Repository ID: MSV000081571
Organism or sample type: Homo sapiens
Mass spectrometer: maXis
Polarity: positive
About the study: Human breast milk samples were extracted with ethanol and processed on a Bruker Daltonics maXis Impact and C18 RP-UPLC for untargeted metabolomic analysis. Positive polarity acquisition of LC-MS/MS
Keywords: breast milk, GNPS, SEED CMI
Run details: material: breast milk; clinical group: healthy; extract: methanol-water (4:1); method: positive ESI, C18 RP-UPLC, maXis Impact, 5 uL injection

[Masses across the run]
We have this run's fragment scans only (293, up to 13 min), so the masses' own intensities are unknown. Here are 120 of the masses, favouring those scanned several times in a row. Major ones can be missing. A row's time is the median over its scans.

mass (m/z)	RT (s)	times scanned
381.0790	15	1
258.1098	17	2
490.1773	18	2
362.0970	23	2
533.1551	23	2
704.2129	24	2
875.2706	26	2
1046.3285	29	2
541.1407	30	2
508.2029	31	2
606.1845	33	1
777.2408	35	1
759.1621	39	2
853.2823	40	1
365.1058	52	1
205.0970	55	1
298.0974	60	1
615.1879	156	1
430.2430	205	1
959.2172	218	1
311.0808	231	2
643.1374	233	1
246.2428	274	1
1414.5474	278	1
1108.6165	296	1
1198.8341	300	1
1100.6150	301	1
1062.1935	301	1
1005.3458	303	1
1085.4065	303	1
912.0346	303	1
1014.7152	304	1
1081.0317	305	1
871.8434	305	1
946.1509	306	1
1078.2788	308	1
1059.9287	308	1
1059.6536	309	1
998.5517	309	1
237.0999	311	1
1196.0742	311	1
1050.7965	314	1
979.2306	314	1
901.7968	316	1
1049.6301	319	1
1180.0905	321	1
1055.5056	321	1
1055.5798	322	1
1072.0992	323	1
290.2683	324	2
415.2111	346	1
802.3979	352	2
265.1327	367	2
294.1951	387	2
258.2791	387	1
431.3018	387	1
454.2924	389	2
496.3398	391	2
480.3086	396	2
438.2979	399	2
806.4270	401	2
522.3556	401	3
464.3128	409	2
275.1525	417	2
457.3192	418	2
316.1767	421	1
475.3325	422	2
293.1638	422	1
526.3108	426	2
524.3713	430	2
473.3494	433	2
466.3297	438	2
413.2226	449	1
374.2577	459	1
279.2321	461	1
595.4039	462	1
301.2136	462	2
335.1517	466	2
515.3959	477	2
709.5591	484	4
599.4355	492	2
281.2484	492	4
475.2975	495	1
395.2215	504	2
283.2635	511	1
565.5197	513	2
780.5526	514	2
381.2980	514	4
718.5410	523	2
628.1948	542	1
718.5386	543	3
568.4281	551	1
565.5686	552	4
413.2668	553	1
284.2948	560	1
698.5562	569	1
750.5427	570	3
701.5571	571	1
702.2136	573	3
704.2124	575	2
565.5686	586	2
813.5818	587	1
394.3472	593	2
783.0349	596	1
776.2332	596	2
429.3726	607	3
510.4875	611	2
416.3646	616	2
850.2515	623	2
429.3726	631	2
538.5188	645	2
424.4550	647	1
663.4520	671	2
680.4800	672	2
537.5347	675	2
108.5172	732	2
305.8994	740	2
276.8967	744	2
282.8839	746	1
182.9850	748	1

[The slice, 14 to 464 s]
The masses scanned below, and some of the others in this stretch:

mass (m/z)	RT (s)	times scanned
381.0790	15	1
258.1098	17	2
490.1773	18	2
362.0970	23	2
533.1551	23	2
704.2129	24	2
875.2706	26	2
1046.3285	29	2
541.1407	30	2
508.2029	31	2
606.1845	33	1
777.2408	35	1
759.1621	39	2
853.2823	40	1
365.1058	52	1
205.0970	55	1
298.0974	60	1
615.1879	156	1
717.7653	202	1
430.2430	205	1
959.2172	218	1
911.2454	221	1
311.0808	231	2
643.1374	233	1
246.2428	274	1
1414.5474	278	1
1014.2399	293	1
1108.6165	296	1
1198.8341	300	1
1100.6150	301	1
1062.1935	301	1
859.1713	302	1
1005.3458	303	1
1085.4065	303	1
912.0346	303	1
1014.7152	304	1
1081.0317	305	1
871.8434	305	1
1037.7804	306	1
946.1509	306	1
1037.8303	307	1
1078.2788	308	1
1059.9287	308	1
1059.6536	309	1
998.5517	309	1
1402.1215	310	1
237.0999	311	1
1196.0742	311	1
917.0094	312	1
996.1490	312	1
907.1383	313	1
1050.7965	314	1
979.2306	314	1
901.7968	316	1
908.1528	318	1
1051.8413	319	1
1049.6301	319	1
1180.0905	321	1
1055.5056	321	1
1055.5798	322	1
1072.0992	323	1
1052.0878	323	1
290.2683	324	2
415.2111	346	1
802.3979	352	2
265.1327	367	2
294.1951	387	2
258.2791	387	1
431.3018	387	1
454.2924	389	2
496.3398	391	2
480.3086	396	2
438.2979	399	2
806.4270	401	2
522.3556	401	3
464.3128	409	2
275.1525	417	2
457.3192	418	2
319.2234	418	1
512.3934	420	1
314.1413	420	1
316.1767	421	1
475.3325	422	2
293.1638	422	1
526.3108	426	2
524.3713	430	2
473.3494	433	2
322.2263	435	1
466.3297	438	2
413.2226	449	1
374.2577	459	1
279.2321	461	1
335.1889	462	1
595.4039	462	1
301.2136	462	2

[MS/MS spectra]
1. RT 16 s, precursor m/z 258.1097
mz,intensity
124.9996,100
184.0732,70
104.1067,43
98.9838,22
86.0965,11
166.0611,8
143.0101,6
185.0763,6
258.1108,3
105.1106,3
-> Glycero-3-phosphocholine, C8H20NO6P, [M+H]+, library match (level 2). SMILES C[N+](C)(C)CCOP(=O)([O-])OCC(O)CO Isomers are not excluded.
Peak formulas, by exact mass:
86.0965 C5H12N+
98.9838 H4O4P+
104.1067 C5H14NO+ choline
124.9996 C2H6O4P+
184.0732 C5H15NO4P+ phosphocholine head group
258.1108 C8H21NO6P+ (precursor)

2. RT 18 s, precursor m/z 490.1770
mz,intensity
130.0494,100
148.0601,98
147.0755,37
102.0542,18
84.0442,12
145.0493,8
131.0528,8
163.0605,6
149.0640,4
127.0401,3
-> Probably not a sample metabolite as such: magnesium adduct ion, MgC17H30N4O11+. (p = 0.56)

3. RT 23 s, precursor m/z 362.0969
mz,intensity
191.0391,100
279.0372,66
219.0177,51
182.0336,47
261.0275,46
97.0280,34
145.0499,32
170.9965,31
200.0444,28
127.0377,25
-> Mass differences fit C6H10O5 to 200.0444, C6H12O6 to 182.0336.

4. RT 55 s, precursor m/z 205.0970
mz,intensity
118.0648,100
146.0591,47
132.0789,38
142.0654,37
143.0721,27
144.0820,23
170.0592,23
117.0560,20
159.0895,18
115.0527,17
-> C11H13N2O2+; most likely C11H12N2O2 as [M+H]+. No structure assigned. A better scan would help confirm this. (p = 0.92).
Peak formulas, by exact mass:
118.0648 C8H8N+ loss of C3H5NO2
142.0654 C10H8N+ loss of CH5NO2
143.0721 C10H9N+•
146.0591 C9H8NO+ loss of C2H5NO
170.0592 C11H8NO+ loss of H2O + NH3

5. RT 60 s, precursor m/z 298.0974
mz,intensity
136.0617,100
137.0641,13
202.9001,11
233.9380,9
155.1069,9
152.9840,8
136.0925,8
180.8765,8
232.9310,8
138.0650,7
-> Tentatively 5'-methylthioadenosine, CSCC1OC(n2cnc3c(N)ncnc32)C(O)C1O (C11H15N5O3S, [M+H]+). A better scan would help confirm this. (p = 0.68).
Peak formulas, by exact mass:
136.0617 C5H6N5+
Ranked candidates for C11H15N5O3S [M+H]+:
68% 5'-methylthioadenosine, CSCC1OC(n2cnc3c(N)ncnc32)C(O)C1O
32% not listed

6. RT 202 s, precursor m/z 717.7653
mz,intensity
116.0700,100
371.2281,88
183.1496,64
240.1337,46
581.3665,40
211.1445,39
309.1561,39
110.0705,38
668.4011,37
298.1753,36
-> Fragments with one fitting formula: 116.0700 C5H10NO2+, 110.0705 C5H8N3+.

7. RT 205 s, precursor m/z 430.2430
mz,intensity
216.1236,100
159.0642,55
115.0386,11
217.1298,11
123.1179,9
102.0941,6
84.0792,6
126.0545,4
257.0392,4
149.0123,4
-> Ion formula probably C21H36NO8+. A better scan would help confirm this. (p = 0.80).
Peak formulas, by exact mass:
115.0386 C5H7O3+
126.0545 C6H8NO2+
159.0642 C7H11O4+
216.1236 C10H18NO4+

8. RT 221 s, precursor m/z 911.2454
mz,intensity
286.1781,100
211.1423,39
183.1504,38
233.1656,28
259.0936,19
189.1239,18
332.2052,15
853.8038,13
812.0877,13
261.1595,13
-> No confident match or formula.

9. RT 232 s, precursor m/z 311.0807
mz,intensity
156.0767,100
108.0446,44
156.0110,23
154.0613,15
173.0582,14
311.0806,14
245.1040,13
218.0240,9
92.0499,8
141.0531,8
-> [M+H]+ of C12H14N4O4S, probably Sulfadimethoxine, COc1cc(NS(=O)(=O)c2ccc(N)cc2)nc(OC)n1. (p = 0.78).
Peak formulas, by exact mass:
92.0499 C6H6N+ (*c1ccc(N)cc1)
108.0446 C6H6NO+
154.0613 C6H8N3O2+ (*Nc1cc(OC)nc(OC)n1)
156.0110 C6H6NO2S+ (*S(=O)(=O)c1ccc(N)cc1)
156.0767 C6H10N3O2+ (*Nc1cc(OC)nc(OC)n1)
173.0582 C9H7N3O+•
218.0240 C6H8N3O4S+ (*S(=O)(=O)Nc1cc(OC)nc(OC)n1)
245.1040 C12H13N4O2+ loss of H2O2S
311.0806 C12H15N4O4S+ (precursor)
Ranked candidates for C12H14N4O4S [M+H]+:
78% Sulfadimethoxine, COc1cc(NS(=O)(=O)c2ccc(N)cc2)nc(OC)n1
9% sulphamoprine, COc1cc(OC)nc(NS(=O)(=O)c2ccc(N)cc2)n1
5% Sulfadoxine, COc1ncnc(NS(=O)(=O)c2ccc(N)cc2)c1OC
8% not listed

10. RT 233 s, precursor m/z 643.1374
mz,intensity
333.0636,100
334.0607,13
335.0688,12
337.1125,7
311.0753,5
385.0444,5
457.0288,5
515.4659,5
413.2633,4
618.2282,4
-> Appears at about the same time as scan 9, and together they fit one molecule, C12H14N4O4S, as [M+H]+ there and [2M+Na]+ here. The ion is then C24H28N8NaO8S2+.

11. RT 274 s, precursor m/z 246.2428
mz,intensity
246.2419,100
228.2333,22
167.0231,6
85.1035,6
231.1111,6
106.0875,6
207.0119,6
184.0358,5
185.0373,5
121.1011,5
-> Ion formula C14H32NO2+; adduct and structure open. A better scan would help confirm this.

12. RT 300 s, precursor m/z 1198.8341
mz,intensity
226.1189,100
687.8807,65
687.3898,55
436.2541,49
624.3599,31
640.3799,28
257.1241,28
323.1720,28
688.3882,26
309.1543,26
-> No confident match or formula.

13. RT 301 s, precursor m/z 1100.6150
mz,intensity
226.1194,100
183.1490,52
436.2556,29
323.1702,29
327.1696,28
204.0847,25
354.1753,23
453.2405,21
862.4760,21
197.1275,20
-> Ion formula probably C56H82N11O12+. Another ion of the same compound would help confirm this. (p = 0.61).
Peak formulas, by exact mass:
183.1490 C10H19N2O+
197.1275 C10H17N2O2+
226.1194 C10H16N3O3+
327.1696 C19H23N2O3+

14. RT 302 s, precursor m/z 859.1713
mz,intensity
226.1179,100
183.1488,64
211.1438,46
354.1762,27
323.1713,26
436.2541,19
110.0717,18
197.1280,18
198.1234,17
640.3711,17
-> Not annotated.

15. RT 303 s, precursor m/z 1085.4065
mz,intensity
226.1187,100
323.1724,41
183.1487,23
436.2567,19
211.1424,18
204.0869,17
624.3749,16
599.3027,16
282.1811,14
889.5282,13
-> Unassigned.

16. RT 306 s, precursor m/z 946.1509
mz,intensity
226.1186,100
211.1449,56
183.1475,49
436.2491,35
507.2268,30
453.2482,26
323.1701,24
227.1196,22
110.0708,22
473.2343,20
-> Fragments with one fitting formula: 110.0708 C5H8N3+.

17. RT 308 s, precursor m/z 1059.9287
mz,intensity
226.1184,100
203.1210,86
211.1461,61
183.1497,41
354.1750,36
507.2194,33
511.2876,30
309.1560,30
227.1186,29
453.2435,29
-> Not annotated.

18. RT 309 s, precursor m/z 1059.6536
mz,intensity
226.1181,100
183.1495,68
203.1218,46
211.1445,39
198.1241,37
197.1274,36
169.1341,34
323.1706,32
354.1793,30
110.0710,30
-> Fragments with one fitting formula: 169.1341 C9H17N2O+, 110.0710 C5H8N3+.

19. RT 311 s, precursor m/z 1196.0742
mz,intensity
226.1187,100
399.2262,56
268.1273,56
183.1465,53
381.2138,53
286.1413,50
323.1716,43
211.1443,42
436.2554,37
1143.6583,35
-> Unassigned.

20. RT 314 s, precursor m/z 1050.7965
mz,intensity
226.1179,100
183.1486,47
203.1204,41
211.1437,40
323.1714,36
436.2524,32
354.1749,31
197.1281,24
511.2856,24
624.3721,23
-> Unassigned.

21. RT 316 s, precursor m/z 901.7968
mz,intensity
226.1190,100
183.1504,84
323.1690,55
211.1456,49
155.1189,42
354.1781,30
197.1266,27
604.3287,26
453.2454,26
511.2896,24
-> Unknown.

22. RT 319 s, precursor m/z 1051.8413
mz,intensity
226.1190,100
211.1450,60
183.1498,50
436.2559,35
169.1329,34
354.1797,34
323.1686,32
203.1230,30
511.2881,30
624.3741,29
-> Unknown.

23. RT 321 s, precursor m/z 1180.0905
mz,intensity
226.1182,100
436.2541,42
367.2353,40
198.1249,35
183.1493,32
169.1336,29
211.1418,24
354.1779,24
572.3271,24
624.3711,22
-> Fragments with one fitting formula: 169.1336 C9H17N2O+.

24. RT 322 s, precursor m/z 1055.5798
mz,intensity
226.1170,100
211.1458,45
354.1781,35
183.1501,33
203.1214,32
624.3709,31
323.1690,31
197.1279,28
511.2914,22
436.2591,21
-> No annotation.

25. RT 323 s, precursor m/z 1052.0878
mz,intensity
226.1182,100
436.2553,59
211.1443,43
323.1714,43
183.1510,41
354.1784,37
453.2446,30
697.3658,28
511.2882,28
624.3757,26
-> No annotation.

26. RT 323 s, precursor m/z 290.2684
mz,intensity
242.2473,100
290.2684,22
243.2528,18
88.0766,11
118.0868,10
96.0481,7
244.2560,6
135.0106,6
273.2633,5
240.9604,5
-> Ion formula C16H36NO3+; adduct and structure open. A better scan would help confirm this. (p = 0.92).
Peak formulas, by exact mass:
88.0766 C4H10NO+
118.0868 C5H12NO2+
242.2473 C15H32NO+ loss of CH4O2
290.2684 C16H36NO3+ (precursor)
Ranked candidates:
6% 16-hydroxypalmitic acid, O=C(O)CCCCCCCCCCCCCCCO as [M+NH4]+
4% N,N-bis(2-hydroxyethyl)dodecan-1-amine oxide, CCCCCCCCCCCC[N+]([O-])(CCO)CCO as [M+H]+
3% hydroxyhexadecanoate, CCCCCCCCCCCCCCC(O)C(=O)O as [M+NH4]+
87% not listed

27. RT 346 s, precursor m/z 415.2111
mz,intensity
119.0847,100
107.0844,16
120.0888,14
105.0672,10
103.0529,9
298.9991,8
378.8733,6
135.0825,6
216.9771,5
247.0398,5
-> Ion formula C24H31O6+; adduct and structure open. (p = 0.95).
Peak formulas, by exact mass:
119.0847 C9H11+
Ranked candidates for C24H30O6 [M+H]+:
10% Dimethyldibenzylidene sorbitol, Cc1ccc(C2OC3COC(c4ccc(C)c(C)c4)OC3C(C(O)CO)O2)cc1C
90% not listed

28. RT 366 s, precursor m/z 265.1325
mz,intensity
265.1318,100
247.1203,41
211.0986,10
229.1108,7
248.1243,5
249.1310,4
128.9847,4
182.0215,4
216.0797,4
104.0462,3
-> Ion formula probably C17H17N2O+. A better scan would help confirm this.

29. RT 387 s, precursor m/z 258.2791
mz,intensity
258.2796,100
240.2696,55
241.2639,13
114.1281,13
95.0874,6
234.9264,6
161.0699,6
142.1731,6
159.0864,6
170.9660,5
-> Ion formula C16H36NO+; adduct and structure open. (p = 0.97).
Peak formulas, by exact mass:
114.1281 C7H16N+
240.2696 C16H34N+ loss of H2O
258.2796 C16H36NO+ (precursor)

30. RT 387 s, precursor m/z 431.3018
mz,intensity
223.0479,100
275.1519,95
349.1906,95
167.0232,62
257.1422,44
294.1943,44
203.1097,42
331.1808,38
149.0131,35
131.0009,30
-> Not annotated.

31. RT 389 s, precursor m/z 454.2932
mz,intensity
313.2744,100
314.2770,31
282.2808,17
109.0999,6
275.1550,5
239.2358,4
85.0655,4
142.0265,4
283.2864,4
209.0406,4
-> Level 3: LPE 16:0 | C21H44NO7P | [M+H]+.
Peak formulas, by exact mass:
85.0655 C5H9O+
239.2358 C16H31O+
313.2744 C19H37O3+

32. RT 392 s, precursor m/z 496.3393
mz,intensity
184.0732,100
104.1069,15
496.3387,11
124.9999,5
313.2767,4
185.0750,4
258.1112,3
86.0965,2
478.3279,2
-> Fragments are those of a lysophosphatidylcholine. Mass fits LPC 16:0, C24H50NO7P, as [M+H]+.
Peak formulas, by exact mass:
104.1069 C5H14NO+
124.9999 C2H6O4P+
184.0732 C5H15NO4P+
496.3387 C24H51NO7P+ (precursor)

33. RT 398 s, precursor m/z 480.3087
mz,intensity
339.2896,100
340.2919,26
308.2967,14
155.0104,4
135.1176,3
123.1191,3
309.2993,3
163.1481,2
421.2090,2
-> LPE 18:1, C23H46NO7P, [M+H]+; lysophosphatidylethanolamine by its class-specific fragments. Double-bond position and branching are not determined.
Peak formulas, by exact mass:
339.2896 C21H39O3+

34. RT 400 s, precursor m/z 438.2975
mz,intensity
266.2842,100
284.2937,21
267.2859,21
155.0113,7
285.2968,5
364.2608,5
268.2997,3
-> A weak lead: LPE O-16:1, C21H44NO6P, [M+H]+. A better scan would help confirm this. (p = 0.57).
Peak formulas, by exact mass:
266.2842 C18H36N+
284.2937 C18H38NO+
364.2608 C18H39NO4P+ loss of C3H6O2

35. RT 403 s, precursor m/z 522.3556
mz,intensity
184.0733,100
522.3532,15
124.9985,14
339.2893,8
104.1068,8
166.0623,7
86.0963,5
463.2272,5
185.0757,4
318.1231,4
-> lysophosphatidylcholine; LPC 18:1; C26H52NO7P; [M+H]+.
Peak formulas, by exact mass:
86.0963 C5H12N+
104.1068 C5H14NO+
166.0623 C5H13NO3P+
184.0733 C5H15NO4P+
339.2893 C21H39O3+
522.3532 C26H53NO7P+ (precursor)

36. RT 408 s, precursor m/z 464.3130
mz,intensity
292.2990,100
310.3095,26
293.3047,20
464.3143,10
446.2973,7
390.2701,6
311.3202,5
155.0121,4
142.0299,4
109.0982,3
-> C23H47NO6P+; most likely C23H46NO6P as [M+H]+. No structure assigned. (p = 0.96).
Peak formulas, by exact mass:
292.2990 C20H38N+
310.3095 C20H40NO+
464.3143 C23H47NO6P+ (precursor)
Ranked candidates for C23H46NO6P [M+H]+:
14% CCCCCC=CCC=CCCCCCCCCNCCOP(=O)(O)OCC(O)CO (in silico)
86% not listed

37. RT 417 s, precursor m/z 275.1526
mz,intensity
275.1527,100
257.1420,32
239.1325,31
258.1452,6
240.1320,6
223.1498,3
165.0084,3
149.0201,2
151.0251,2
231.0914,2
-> Mass differences fit H2O to 257.1420, 2 H2O to 239.1325.

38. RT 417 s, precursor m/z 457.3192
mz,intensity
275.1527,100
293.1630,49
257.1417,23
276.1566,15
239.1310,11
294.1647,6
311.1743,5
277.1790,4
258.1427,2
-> Tentative formulas, best first: C24H46N2O4P+ 0.60. Top candidate: [M+H]+ of C24H45N2O4P. Assuming C24H46N2O4P+: fragment formulas: 293.1630 C12H26N2O4P+, 275.1527 C12H24N2O3P+.

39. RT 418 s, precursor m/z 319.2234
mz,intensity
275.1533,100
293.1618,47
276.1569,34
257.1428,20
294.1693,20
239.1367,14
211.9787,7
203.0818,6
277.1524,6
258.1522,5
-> Ion formula probably C18H32NaO3+. Another ion of the same compound would help confirm this. Some main peaks are unassigned, so the spectrum may be mixed.

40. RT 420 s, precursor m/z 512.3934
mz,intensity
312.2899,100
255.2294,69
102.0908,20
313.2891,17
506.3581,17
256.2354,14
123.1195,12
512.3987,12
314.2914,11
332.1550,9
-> Ion formula probably C29H54NO6+.

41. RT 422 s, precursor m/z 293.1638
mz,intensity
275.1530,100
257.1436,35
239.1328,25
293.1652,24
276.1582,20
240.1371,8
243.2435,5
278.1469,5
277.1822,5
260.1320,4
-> Mass differences fit H2O to 275.1530, 2 H2O to 257.1436, 3 H2O to 239.1328.

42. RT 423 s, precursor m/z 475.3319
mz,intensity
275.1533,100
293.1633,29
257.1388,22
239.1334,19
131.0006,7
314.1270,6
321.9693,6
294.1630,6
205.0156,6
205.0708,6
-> Ion formula probably C31H43N2O2+. (p = 0.66).
Peak formulas, by exact mass:
275.1533 C19H19N2+
293.1633 C19H21N2O+

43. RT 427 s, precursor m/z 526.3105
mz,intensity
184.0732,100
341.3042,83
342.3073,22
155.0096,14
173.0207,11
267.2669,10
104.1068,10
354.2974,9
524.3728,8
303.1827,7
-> A weak lead: LPS 18:0, C24H48NO9P, [M+H]+. (p = 0.56).
Peak formulas, by exact mass:
104.1068 C5H14NO+
155.0096 C3H8O5P+
173.0207 C3H10O6P+
184.0732 C5H15NO4P+
267.2669 C18H35O+
341.3042 C21H41O3+

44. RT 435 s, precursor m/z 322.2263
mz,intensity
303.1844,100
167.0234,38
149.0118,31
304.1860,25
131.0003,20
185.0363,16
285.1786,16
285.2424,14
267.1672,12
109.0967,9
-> No annotation.

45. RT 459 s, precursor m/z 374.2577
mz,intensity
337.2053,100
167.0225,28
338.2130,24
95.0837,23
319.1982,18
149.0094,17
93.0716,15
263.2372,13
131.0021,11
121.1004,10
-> Fragments with one fitting formula: 121.1004 C9H13+.

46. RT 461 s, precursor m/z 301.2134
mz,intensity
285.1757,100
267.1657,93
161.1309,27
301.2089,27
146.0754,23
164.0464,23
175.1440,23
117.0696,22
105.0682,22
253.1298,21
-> Ion formula probably C18H30NaO2+. A better scan would help confirm this. Some main peaks are unassigned, so the spectrum may be mixed.

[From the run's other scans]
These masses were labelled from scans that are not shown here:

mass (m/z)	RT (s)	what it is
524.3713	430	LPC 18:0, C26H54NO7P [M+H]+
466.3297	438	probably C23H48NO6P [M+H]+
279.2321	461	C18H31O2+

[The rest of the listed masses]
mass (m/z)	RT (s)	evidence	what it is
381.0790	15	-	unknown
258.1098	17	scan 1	putatively Glycero-3-phosphocholine, C8H20NO6P [M+H]+
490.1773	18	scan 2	probably a magnesium adduct ion
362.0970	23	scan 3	unknown
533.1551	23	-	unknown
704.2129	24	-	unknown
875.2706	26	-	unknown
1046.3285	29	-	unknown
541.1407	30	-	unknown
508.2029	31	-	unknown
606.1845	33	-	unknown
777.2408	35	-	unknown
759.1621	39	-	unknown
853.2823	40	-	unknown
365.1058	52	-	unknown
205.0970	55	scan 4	probably C11H12N2O2 [M+H]+
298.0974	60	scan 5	tentatively 5'-methylthioadenosine, C11H15N5O3S [M+H]+
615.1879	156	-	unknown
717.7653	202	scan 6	unknown
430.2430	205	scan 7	tentatively C21H36NO8+
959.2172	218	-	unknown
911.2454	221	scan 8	unknown
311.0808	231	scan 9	likely Sulfadimethoxine, C12H14N4O4S [M+H]+, often an added standard
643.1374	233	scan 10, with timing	probably [2M+Na]+ of the molecule that gives 311.0808 (likely Sulfadimethoxine), often an added standard
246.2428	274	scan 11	probably C14H32NO2+
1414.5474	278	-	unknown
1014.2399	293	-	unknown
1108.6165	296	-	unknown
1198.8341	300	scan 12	unknown
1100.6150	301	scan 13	tentatively C56H82N11O12+
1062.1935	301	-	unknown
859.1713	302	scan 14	unknown
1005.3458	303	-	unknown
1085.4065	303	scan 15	unknown
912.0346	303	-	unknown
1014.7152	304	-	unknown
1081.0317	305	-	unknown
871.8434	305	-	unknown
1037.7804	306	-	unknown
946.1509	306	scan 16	unknown
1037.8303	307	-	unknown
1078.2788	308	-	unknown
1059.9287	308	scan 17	unknown
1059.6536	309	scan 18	unknown
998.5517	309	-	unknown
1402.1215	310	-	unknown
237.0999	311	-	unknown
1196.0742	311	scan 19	unknown
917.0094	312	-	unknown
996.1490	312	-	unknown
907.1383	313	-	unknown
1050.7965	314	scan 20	unknown
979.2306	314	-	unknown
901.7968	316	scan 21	unknown
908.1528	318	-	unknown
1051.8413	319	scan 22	unknown
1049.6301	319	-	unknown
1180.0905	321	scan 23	unknown
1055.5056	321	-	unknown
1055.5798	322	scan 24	unknown
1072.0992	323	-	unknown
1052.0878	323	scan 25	unknown
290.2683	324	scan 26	probably C16H36NO3+
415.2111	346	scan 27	C24H31O6+
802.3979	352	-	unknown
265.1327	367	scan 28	tentatively C17H17N2O+
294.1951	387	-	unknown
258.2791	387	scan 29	C16H36NO+
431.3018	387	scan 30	unknown
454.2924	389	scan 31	LPE 16:0, C21H44NO7P [M+H]+
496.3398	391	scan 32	LPC 16:0, C24H50NO7P [M+H]+
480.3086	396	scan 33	LPE 18:1, C23H46NO7P [M+H]+
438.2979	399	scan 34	tentatively LPE O-16:1, C21H44NO6P [M+H]+
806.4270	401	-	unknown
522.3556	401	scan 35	LPC 18:1, C26H52NO7P [M+H]+
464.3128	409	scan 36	probably C23H46NO6P [M+H]+
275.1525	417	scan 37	unknown
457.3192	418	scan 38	unknown
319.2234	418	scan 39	tentatively C18H32NaO3+ (the spectrum may be mixed)
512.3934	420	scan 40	tentatively C29H54NO6+
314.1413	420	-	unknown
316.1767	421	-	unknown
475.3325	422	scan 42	tentatively C31H43N2O2+
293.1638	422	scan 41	unknown
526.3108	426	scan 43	tentatively LPS 18:0, C24H48NO9P [M+H]+
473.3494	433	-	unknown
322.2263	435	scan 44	unknown
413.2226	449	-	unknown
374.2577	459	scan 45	unknown
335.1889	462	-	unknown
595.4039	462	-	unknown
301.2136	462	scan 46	tentatively C18H30NaO2+ (the spectrum may be mixed)

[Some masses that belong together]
- At 231 s, 2 masses probably come from one molecule, likely Sulfadimethoxine (C12H14N4O4S), often an added standard: 311.0808 [M+H]+ and 643.1374 [2M+Na]+.